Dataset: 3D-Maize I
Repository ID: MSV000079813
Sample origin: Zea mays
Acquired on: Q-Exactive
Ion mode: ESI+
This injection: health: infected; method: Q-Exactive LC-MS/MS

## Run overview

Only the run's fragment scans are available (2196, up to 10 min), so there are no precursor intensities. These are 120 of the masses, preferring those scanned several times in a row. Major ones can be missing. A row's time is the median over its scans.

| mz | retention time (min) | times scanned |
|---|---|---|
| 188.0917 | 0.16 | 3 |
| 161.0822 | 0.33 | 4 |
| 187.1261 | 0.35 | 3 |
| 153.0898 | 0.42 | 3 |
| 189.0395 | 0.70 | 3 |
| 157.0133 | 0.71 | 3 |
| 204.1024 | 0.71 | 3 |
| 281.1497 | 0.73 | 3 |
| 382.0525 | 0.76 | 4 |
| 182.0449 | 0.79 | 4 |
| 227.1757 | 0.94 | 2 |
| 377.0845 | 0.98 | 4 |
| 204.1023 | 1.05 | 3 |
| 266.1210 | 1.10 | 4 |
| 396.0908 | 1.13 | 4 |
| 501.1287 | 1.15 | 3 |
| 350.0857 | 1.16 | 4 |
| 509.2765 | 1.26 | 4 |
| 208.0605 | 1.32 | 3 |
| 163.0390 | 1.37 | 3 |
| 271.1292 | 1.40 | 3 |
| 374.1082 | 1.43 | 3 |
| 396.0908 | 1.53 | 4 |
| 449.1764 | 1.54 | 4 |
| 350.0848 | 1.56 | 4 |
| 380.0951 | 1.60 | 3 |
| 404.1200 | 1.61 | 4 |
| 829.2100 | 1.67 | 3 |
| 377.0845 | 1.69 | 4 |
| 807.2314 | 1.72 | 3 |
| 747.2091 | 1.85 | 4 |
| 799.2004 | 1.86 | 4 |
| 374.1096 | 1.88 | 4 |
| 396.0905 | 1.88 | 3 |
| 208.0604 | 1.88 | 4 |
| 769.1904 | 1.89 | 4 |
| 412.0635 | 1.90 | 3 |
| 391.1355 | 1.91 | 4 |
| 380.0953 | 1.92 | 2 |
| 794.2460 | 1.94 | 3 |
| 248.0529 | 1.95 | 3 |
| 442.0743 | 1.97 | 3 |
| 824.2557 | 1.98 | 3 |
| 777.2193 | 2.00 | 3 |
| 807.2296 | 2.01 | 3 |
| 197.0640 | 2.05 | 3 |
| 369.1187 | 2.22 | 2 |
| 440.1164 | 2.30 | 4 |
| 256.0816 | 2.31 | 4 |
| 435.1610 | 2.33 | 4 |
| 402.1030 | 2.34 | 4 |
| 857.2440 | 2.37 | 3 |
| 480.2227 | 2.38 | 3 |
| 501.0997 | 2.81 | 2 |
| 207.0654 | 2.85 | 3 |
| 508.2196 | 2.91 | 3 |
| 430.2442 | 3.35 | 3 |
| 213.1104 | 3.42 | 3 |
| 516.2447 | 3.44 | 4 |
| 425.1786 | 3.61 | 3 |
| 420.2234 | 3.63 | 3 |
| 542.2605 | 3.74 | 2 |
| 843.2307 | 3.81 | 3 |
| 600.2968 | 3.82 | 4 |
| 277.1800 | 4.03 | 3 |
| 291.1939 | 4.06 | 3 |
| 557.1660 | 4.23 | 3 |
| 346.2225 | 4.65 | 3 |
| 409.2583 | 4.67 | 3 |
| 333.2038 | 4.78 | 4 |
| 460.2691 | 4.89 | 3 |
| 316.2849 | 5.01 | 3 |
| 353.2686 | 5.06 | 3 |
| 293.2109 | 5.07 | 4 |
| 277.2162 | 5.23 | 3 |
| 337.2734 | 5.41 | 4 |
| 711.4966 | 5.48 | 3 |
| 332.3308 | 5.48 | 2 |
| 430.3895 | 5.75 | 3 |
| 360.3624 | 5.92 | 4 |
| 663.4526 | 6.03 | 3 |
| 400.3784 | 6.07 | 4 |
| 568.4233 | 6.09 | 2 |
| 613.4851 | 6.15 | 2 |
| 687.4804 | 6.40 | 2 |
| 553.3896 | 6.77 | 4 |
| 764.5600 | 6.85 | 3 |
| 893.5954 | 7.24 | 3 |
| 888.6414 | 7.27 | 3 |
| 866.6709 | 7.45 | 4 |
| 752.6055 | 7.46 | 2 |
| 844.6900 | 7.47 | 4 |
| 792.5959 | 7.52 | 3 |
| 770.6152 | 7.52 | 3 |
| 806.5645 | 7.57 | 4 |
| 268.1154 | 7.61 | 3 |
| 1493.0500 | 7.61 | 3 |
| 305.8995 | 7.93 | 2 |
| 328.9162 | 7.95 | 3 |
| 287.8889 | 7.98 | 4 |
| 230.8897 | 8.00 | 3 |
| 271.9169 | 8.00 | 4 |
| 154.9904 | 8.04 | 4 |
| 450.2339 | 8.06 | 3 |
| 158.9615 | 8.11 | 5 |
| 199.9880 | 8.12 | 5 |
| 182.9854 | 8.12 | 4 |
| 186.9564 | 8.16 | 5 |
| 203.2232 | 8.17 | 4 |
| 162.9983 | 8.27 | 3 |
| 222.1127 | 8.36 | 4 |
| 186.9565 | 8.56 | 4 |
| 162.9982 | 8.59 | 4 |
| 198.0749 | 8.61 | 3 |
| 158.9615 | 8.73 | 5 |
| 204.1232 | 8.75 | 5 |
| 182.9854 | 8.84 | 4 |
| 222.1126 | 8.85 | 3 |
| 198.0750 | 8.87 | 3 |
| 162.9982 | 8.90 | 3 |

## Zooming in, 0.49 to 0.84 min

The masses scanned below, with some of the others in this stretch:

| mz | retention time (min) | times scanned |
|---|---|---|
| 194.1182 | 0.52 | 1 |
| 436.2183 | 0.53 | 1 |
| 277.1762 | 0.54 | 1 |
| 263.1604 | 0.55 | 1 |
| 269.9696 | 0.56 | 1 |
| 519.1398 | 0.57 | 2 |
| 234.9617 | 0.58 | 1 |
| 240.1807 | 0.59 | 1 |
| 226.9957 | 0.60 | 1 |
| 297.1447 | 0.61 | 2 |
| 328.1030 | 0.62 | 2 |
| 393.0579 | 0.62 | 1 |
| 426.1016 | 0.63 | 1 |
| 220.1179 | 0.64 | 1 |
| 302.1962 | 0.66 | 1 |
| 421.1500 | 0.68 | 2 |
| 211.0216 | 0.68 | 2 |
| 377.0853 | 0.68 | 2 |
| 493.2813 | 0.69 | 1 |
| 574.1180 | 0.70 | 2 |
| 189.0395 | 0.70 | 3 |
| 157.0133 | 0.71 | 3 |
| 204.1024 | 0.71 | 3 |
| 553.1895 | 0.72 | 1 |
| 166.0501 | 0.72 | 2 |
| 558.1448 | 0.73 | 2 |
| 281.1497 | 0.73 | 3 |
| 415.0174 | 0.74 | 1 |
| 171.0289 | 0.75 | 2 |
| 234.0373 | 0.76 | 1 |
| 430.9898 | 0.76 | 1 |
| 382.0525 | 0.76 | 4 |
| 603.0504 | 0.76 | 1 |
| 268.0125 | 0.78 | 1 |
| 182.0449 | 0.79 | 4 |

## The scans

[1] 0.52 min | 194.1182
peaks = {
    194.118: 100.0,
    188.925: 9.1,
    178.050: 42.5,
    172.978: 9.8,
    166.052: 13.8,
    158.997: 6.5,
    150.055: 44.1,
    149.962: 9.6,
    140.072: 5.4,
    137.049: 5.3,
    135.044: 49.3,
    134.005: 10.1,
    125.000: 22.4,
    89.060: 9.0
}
The ion is C11H16NO2+. This scan alone may not settle the call.

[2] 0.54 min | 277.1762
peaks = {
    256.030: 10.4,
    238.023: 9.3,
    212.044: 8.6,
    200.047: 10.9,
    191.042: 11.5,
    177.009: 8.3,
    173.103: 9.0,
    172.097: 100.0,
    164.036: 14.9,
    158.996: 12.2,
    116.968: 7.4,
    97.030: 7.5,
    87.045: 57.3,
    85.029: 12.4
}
Best ion formula, uncertain: C12H25N2O5+. This scan alone may not settle the call.
Assigned peaks: m/z 85.029 C4H5O2+ (C8H20N2O3 lost); m/z 87.045 C4H7O2+ (C8H18N2O3 lost); m/z 172.097 C8H14NO3+ (C4H11NO2 lost)

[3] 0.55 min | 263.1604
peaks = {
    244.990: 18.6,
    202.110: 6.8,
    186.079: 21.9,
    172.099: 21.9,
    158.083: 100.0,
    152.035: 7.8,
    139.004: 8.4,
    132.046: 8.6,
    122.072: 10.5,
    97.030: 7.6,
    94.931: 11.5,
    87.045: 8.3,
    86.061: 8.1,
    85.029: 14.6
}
Best ion formula, uncertain: C11H23N2O5+.
Assigned peaks: m/z 85.029 C4H5O2+ (C7H18N2O3 lost); m/z 87.045 C4H7O2+ (C7H16N2O3 lost); m/z 122.072 C8H10O+•; m/z 158.083 C10H10N2+•; m/z 172.099 C11H12N2+•

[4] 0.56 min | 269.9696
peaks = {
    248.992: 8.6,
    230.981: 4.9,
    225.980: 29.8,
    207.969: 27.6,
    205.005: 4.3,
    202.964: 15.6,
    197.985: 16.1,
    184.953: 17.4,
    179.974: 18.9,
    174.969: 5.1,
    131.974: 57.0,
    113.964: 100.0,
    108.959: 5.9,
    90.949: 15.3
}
Reads as inorganic or metal-containing ion.

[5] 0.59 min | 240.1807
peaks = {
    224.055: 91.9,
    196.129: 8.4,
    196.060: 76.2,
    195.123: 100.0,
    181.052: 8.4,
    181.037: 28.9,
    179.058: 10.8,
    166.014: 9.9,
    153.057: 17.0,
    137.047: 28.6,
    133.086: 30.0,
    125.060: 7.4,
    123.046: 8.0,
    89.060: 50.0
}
C10H26NO5+; most likely C10H22O5 as [M+NH4]+. No structure assigned. Much of the strong signal is not assigned to this ion.

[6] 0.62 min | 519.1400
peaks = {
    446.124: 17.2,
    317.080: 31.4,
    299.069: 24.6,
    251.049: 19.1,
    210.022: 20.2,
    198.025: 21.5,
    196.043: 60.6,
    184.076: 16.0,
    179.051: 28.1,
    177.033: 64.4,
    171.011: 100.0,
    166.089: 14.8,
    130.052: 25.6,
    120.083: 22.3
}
C19H27N4O11S+; most likely C19H26N4O11S as [M+H]+. No structure assigned.
Assigned peaks: m/z 171.011 C7H7O3S+; m/z 179.051 C8H9N3S+•; m/z 196.043 C9H10NO2S+; m/z 198.025 C4H8NO8+; m/z 210.022 C9H8NO3S+; m/z 317.080 C12H17N2O6S+; m/z 446.124 C17H24N3O9S+ (C2H3NO2 lost)

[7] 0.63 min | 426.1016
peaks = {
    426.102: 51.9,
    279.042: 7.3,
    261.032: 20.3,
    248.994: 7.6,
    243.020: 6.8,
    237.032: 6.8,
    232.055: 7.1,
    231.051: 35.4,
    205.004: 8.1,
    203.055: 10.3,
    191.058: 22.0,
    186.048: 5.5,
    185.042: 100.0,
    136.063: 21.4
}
C16H21NNaO11+; most likely C16H21NO11 as [M+Na]+. No structure assigned. Likely class: Organooxygen compounds. This scan alone may not settle the call.
Assigned peaks: m/z 185.042 C6H10NaO5+; m/z 191.058 C10H9NO3+•; m/z 203.055 C8H11O6+; m/z 231.051 C9H11O7+ (C7H10NNaO4 lost); m/z 426.102 C16H21NNaO11+ precursor
Chance of each structure for C16H21NO11 [M+Na]+: COc1ccc2c(c1OC)OC(OC1OC(CO)C(O)C(O)C1O)C(=O)N2O, p=38%; COc1ccc2c(c1)OC(O)(C1(O)C(O)OC(CO)C(O)C1O)C(=O)N2OC, p=4%; COc1cc2c(cc1OC)N(O)C(=O)C(OC1OC(CO)C(O)C(O)C1O)O2 (in silico), p=3%; COc1c(CO)ccc2c1OC(OC1OC(CO)C(O)C(O)C1O)C(=O)N2O, p=3%; not listed, p=52%

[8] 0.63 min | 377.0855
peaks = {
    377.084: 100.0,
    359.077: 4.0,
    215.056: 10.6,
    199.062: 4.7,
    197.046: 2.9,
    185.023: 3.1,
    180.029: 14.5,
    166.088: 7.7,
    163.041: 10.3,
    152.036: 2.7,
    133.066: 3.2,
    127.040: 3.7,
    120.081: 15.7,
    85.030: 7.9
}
Small ions: 127.040 C6H7O3+, 120.081 C8H10N+. Possible markers: 120.081 (phenylalanine immonium).

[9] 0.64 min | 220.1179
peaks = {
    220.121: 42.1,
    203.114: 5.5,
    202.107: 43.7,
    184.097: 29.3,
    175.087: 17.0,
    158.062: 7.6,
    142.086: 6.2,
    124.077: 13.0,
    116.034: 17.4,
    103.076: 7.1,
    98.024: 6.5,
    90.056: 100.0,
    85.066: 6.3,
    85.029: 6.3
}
[M+H]+ of C9H17NO5, probably pantothenic acid, CC(C)(CO)C(O)C(=O)NCCC(=O)O.
Assigned peaks: m/z 85.029 C4H5O2+ (C5H13NO3 lost); m/z 90.056 C3H8NO2+ (C6H10O3 lost); m/z 98.024 C4H4NO2+; m/z 103.076 C5H11O2+ (piece *C(O)C(C)(C)CO); m/z 116.034 C4H6NO3+ (piece *C(=O)NCCC(=O)O); m/z 142.086 C7H12NO2+ (C2H6O3 lost); m/z 184.097 C9H14NO3+ (2 H2O lost); m/z 202.107 C9H16NO4+ (H2O lost)
Chance of each structure for C9H17NO5 [M+H]+: pantothenic acid, CC(C)(CO)C(O)C(=O)NCCC(=O)O, p=82%; not listed, p=18%

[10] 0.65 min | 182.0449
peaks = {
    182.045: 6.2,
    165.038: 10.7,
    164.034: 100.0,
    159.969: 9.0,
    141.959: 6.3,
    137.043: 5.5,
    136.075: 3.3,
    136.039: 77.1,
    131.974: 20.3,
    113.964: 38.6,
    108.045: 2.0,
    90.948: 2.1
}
[M+H]+ of C8H7NO4, probably DIBOA, O=C1C(O)Oc2ccccc2N1O.
Assigned peaks: m/z 136.039 C7H6NO2+ (CH2O2 lost); m/z 164.034 C8H6NO3+ (H2O lost); m/z 182.045 C8H8NO4+ precursor
Chance of each structure for C8H7NO4 [M+H]+: DIBOA, O=C1C(O)Oc2ccccc2N1O, p=76%; O=C1Nc2ccc(O)cc2OC1O, p=4%; not listed, p=20%

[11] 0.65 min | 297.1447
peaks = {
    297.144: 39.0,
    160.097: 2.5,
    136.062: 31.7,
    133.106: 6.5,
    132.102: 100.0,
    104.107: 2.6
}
C14H21N2O5+; most likely C14H20N2O5 as [M+H]+. No structure assigned. This scan alone may not settle the call.
Assigned peaks: m/z 132.102 C6H14NO2+ (C8H7NO3 lost); m/z 297.144 C14H21N2O5+ precursor
Chance of each structure for C14H20N2O5 [M+H]+: NCCCC(NC(Cc1ccc(O)cc1)C(=O)O)C(=O)O, p=26%; not listed, p=74%

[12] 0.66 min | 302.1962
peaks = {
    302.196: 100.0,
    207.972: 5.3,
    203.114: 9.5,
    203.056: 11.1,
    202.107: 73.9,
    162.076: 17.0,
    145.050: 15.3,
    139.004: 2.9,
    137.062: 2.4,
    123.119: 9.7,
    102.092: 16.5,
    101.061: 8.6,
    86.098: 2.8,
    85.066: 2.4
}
Best ion formula, uncertain: C15H28NO5+. This scan alone may not settle the call.
Assigned peaks: m/z 102.092 C5H12NO+; m/z 145.050 C6H9O4+ (C9H19NO lost); m/z 162.076 C6H12NO4+ (C9H16O lost); m/z 202.107 C9H16NO4+ (C6H12O lost); m/z 302.196 C15H28NO5+ precursor

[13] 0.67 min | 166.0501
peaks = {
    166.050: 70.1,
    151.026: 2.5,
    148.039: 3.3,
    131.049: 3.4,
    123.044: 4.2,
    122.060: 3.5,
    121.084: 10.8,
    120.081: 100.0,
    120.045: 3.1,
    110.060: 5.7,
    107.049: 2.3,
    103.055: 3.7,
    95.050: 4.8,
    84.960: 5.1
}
Best ion formula, uncertain: C8H8NO3+. This scan alone may not settle the call. Much of the strong signal is not assigned to this ion.

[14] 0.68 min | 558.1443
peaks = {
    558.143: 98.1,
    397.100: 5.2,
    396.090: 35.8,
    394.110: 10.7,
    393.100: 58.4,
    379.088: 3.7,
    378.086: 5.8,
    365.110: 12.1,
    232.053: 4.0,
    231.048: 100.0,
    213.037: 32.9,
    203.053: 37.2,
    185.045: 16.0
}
C21H29NNaO15+; most likely C21H29NO15 as [M+Na]+. No structure assigned.
Assigned peaks: m/z 185.045 C8H9O5+; m/z 203.053 C6H12NaO6+; m/z 213.037 C7H10NaO6+; m/z 231.048 C7H12NaO7+; m/z 365.110 C14H21O11+ (C7H8NNaO4 lost); m/z 393.100 C13H22NaO12+ (C8H7NO3 lost); m/z 396.090 C15H19NNaO10+ (C6H10O5 lost); m/z 397.100 C14H21O13+ (C7H8NNaO2 lost); m/z 558.143 C21H29NNaO15+ precursor

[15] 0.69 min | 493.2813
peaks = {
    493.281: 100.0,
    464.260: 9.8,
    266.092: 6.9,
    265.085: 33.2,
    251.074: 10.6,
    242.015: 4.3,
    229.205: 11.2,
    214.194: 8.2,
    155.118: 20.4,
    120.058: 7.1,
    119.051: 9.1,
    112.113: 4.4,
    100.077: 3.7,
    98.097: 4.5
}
[M+H]+ of C28H36N4O4; a weak lead is O=C1C2c3cc(ccc3OC2c2ccc(O)cc2)C2CC(O)=NCCCN1CCCCNCCCN2 or something close to it. This scan alone may not settle the call.
Assigned peaks: m/z 98.097 C6H12N+; m/z 100.077 C5H10NO+; m/z 112.113 C7H14N+; m/z 155.118 C8H15N2O+; m/z 266.092 C15H12N3O2+; m/z 493.281 C28H37N4O4+ precursor
Chance of each structure for C28H36N4O4 [M+H]+: O=C1C2c3cc(ccc3OC2c2ccc(O)cc2)C2CC(O)=NCCCN1CCCCNCCCN2, p=30%; O=C1CC2NCCCCNCCCN(CCCN1)C(=O)C1c3cc2ccc3OC1c1ccc(O)cc1, p=7%; O=C1CC2NCCCNCCCCN(CCCN1)C(=O)C=Cc1ccc(O)c(c1)Oc1ccc2cc1, p=6%; O=C1CC2NCCCNCCCCN(CCCN1)C(=O)C1c3c(cccc32)OC1c1ccc(O)cc1, p=5%; not listed, p=52%

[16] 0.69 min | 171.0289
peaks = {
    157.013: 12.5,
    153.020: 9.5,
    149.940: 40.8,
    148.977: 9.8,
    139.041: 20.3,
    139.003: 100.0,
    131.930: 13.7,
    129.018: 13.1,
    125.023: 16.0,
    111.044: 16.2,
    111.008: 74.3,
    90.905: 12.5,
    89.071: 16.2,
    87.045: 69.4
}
C7H7O5+; most likely C7H6O5 as [M+H]+. No structure assigned.
Assigned peaks: m/z 87.045 C4H7O2+ (C3O3 lost); m/z 111.008 C5H3O3+ (C2H4O2 lost); m/z 125.023 C6H5O3+ (CH2O2 lost); m/z 129.018 C5H5O4+ (C2H2O lost); m/z 157.013 C6H5O5+ (CH2 lost)

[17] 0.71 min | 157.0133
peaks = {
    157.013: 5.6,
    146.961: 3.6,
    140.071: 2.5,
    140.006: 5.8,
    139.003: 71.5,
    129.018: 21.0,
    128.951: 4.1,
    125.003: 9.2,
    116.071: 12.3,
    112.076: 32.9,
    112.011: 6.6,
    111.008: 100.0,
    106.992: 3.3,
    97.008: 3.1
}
The ion is C6H5O5+. This scan alone may not settle the call.
Assigned peaks: m/z 111.008 C5H3O3+ (CH2O2 lost); m/z 129.018 C5H5O4+ (CO lost); m/z 157.013 C6H5O5+ precursor

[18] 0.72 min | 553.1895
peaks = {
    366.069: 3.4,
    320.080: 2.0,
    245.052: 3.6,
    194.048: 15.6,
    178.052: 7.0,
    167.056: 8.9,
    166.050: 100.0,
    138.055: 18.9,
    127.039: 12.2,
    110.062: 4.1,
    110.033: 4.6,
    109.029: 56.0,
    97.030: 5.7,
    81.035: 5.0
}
Comes out with scan 14, and the two masses fit one molecule, C21H29NO15, as [M+Na]+ there and [M+NH4]+ here. So this ion is probably C21H33N2O15+.
Assigned peaks: m/z 109.029 C6H5O2+; m/z 127.039 C6H7O3+; m/z 138.055 C7H8NO2+; m/z 166.050 C8H8NO3+

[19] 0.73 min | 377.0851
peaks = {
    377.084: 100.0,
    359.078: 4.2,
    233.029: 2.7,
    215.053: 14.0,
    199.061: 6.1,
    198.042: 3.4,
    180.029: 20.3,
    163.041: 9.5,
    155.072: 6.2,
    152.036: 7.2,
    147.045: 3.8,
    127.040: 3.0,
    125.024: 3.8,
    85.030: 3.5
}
Best ion formula, uncertain: C16H18NaO9+.

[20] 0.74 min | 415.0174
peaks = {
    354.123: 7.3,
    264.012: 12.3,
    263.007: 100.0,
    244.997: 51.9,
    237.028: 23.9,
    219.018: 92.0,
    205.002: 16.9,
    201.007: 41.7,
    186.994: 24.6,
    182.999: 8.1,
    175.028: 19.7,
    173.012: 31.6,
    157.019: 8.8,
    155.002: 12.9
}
Reads as metal adduct ion.

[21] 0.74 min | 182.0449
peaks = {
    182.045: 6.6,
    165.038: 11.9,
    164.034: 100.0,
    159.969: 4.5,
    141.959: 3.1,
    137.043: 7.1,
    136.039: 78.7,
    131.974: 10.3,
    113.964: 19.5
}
[M+H]+ of C8H7NO4, probably DIBOA, O=C1C(O)Oc2ccccc2N1O.
Assigned peaks: m/z 136.039 C7H6NO2+ (CH2O2 lost); m/z 164.034 C8H6NO3+ (H2O lost); m/z 182.045 C8H8NO4+ precursor
Chance of each structure for C8H7NO4 [M+H]+: DIBOA, O=C1C(O)Oc2ccccc2N1O, p=76%; O=C1Nc2ccc(O)cc2OC1O, p=4%; not listed, p=20%

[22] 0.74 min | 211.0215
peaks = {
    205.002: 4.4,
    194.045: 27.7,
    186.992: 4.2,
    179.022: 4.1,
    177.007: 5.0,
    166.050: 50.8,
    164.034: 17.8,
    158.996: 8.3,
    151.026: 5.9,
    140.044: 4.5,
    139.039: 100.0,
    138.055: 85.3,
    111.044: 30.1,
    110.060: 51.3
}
The ion is C7H8NaO6+. Another ion of the same compound would help confirm this. Much of the strong signal is not assigned to this ion.

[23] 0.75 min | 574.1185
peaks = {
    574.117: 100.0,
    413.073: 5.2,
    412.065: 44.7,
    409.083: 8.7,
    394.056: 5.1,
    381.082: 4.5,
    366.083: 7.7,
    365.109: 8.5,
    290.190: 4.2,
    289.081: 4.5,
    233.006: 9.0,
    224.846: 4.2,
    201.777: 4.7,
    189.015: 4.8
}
Appears at about the same time as scan 14, and the two masses fit one molecule, C21H29NO15, as [M+Na]+ there and [M+K]+ here. Without that clue: Neutral losses: C6H10O5 to 412.065, C6H12O6 to 394.056. Tentative formulas, best first: C18H30N3O14P2+ 0.22.

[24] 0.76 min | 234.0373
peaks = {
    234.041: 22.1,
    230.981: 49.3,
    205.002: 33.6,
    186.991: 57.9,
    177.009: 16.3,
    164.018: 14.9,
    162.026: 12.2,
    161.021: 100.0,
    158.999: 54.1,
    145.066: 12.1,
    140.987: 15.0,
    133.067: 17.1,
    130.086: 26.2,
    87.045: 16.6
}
The ion is C9H9NNaO5+. Another ion of the same compound would help confirm this. Much of the strong signal is not assigned to this ion.

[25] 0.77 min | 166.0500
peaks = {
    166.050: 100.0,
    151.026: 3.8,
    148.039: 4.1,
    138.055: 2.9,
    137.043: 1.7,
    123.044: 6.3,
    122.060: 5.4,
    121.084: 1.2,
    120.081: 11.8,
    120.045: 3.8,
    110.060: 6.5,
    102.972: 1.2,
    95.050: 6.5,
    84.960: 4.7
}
[M+H]+ of C8H7NO3, probably Coixol, COc1ccc2nc(O)oc2c1.
Assigned peaks: m/z 95.050 C6H7O+ (C2HNO2 lost); m/z 110.060 C6H8NO+ (C2O2 lost); m/z 120.045 C7H6NO+ (CH2O2 lost); m/z 122.060 C7H8NO+ (CO2 lost); m/z 123.044 C7H7O2+ (HNCO lost); m/z 138.055 C7H8NO2+ (CO lost); m/z 148.039 C8H6NO2+ (H2O lost); m/z 151.026 C7H5NO3+•; m/z 166.050 C8H8NO3+ precursor
Chance of each structure for C8H7NO3 [M+H]+: Coixol, COc1ccc2nc(O)oc2c1, p=75%; 5-methoxy-3H-1,3-benzoxazol-2-one, COc1ccc2oc(=O)[nH]c2c1, p=5%; not listed, p=20%

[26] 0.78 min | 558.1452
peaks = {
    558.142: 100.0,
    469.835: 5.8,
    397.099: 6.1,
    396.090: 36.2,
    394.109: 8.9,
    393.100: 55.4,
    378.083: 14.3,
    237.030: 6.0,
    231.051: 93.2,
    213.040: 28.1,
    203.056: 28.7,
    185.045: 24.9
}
C21H29NNaO15+; most likely C21H29NO15 as [M+Na]+. No structure assigned.
Assigned peaks: m/z 185.045 C8H9O5+; m/z 203.056 C8H11O6+; m/z 213.040 C9H9O6+; m/z 231.051 C9H11O7+; m/z 393.100 C13H22NaO12+ (C8H7NO3 lost); m/z 396.090 C15H19NNaO10+ (C6H10O5 lost); m/z 397.099 C14H21O13+ (C7H8NNaO2 lost); m/z 558.142 C21H29NNaO15+ precursor

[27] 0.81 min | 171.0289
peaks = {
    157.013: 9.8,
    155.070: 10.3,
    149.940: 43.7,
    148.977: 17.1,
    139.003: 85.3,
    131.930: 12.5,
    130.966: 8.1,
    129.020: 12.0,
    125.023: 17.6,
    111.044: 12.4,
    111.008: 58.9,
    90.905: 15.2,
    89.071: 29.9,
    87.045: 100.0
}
C7H7O5+; most likely C7H6O5 as [M+H]+. No structure assigned.
Assigned peaks: m/z 87.045 C4H7O2+ (C3O3 lost); m/z 111.008 C5H3O3+ (C2H4O2 lost); m/z 125.023 C6H5O3+ (CH2O2 lost); m/z 157.013 C6H5O5+ (CH2 lost)

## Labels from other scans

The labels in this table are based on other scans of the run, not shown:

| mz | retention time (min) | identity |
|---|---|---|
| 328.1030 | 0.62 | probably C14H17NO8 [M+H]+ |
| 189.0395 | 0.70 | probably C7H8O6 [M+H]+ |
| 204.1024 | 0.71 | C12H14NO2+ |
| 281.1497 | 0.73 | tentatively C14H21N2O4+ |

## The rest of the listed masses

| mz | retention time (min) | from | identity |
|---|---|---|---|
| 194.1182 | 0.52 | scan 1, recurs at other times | probably C11H16NO2+ (perhaps background, or a peak's tail) |
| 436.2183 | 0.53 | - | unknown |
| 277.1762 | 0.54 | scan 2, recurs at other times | tentatively C12H25N2O5+ (perhaps background, or a peak's tail) |
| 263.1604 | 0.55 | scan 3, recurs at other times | tentatively C11H23N2O5+ (perhaps background, or a peak's tail) |
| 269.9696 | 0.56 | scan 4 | probably an inorganic or metal-containing ion |
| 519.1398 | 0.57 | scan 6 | probably C19H26N4O11S [M+H]+ |
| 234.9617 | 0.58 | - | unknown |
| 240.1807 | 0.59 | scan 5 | probably C10H22O5 [M+NH4]+ (the spectrum may be mixed) |
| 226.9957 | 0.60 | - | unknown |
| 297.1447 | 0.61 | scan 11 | probably C14H20N2O5 [M+H]+ |
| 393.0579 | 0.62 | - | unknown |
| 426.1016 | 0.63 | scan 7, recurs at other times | probably C16H21NO11 [M+Na]+ (perhaps background, or a peak's tail) |
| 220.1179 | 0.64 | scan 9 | likely pantothenic acid, C9H17NO5 [M+H]+ |
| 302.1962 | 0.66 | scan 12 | tentatively C15H28NO5+ |
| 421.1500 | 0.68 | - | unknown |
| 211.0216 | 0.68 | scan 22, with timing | probably [M+Na]+ of the molecule that gives 189.0395 (C7H8O6) |
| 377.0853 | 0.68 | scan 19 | tentatively C16H18NaO9+ |
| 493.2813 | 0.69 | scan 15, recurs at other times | tentatively O=C1C2c3cc(ccc3OC2c2ccc(O)cc2)C2CC(O)=NCCCN1CCCCNCCCN2 or an isomer, C28H36N4O4 [M+H]+ (perhaps background, or a peak's tail) |
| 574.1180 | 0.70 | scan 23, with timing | probably [M+K]+ of the molecule that gives 558.1448 (C21H29NO15) |
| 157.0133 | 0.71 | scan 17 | probably C6H5O5+ |
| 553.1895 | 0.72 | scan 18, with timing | probably [M+NH4]+ of the molecule that gives 558.1448 (C21H29NO15) |
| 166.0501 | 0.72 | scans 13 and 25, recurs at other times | likely Coixol, C8H7NO3 [M+H]+ (perhaps background, or a peak's tail) |
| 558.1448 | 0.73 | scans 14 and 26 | probably C21H29NO15 [M+Na]+ |
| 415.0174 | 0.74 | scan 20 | probably a metal adduct ion |
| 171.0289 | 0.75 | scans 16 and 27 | probably C7H6O5 [M+H]+ |
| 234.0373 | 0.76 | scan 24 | probably C9H9NNaO5+ (the spectrum may be mixed) |
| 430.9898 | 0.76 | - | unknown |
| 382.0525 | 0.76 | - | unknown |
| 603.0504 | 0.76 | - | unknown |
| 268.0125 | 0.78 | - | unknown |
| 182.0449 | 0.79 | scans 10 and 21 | likely DIBOA, C8H7NO4 [M+H]+ |

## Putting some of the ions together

- At 0.70 min, 2 masses probably come from one molecule, C7H8O6: 189.0395 [M+H]+ and 211.0216 [M+Na]+.
- At 0.73 min, 3 masses probably come from one molecule, C21H29NO15: 558.1448 [M+Na]+, 553.1895 [M+NH4]+ and 574.1180 [M+K]+.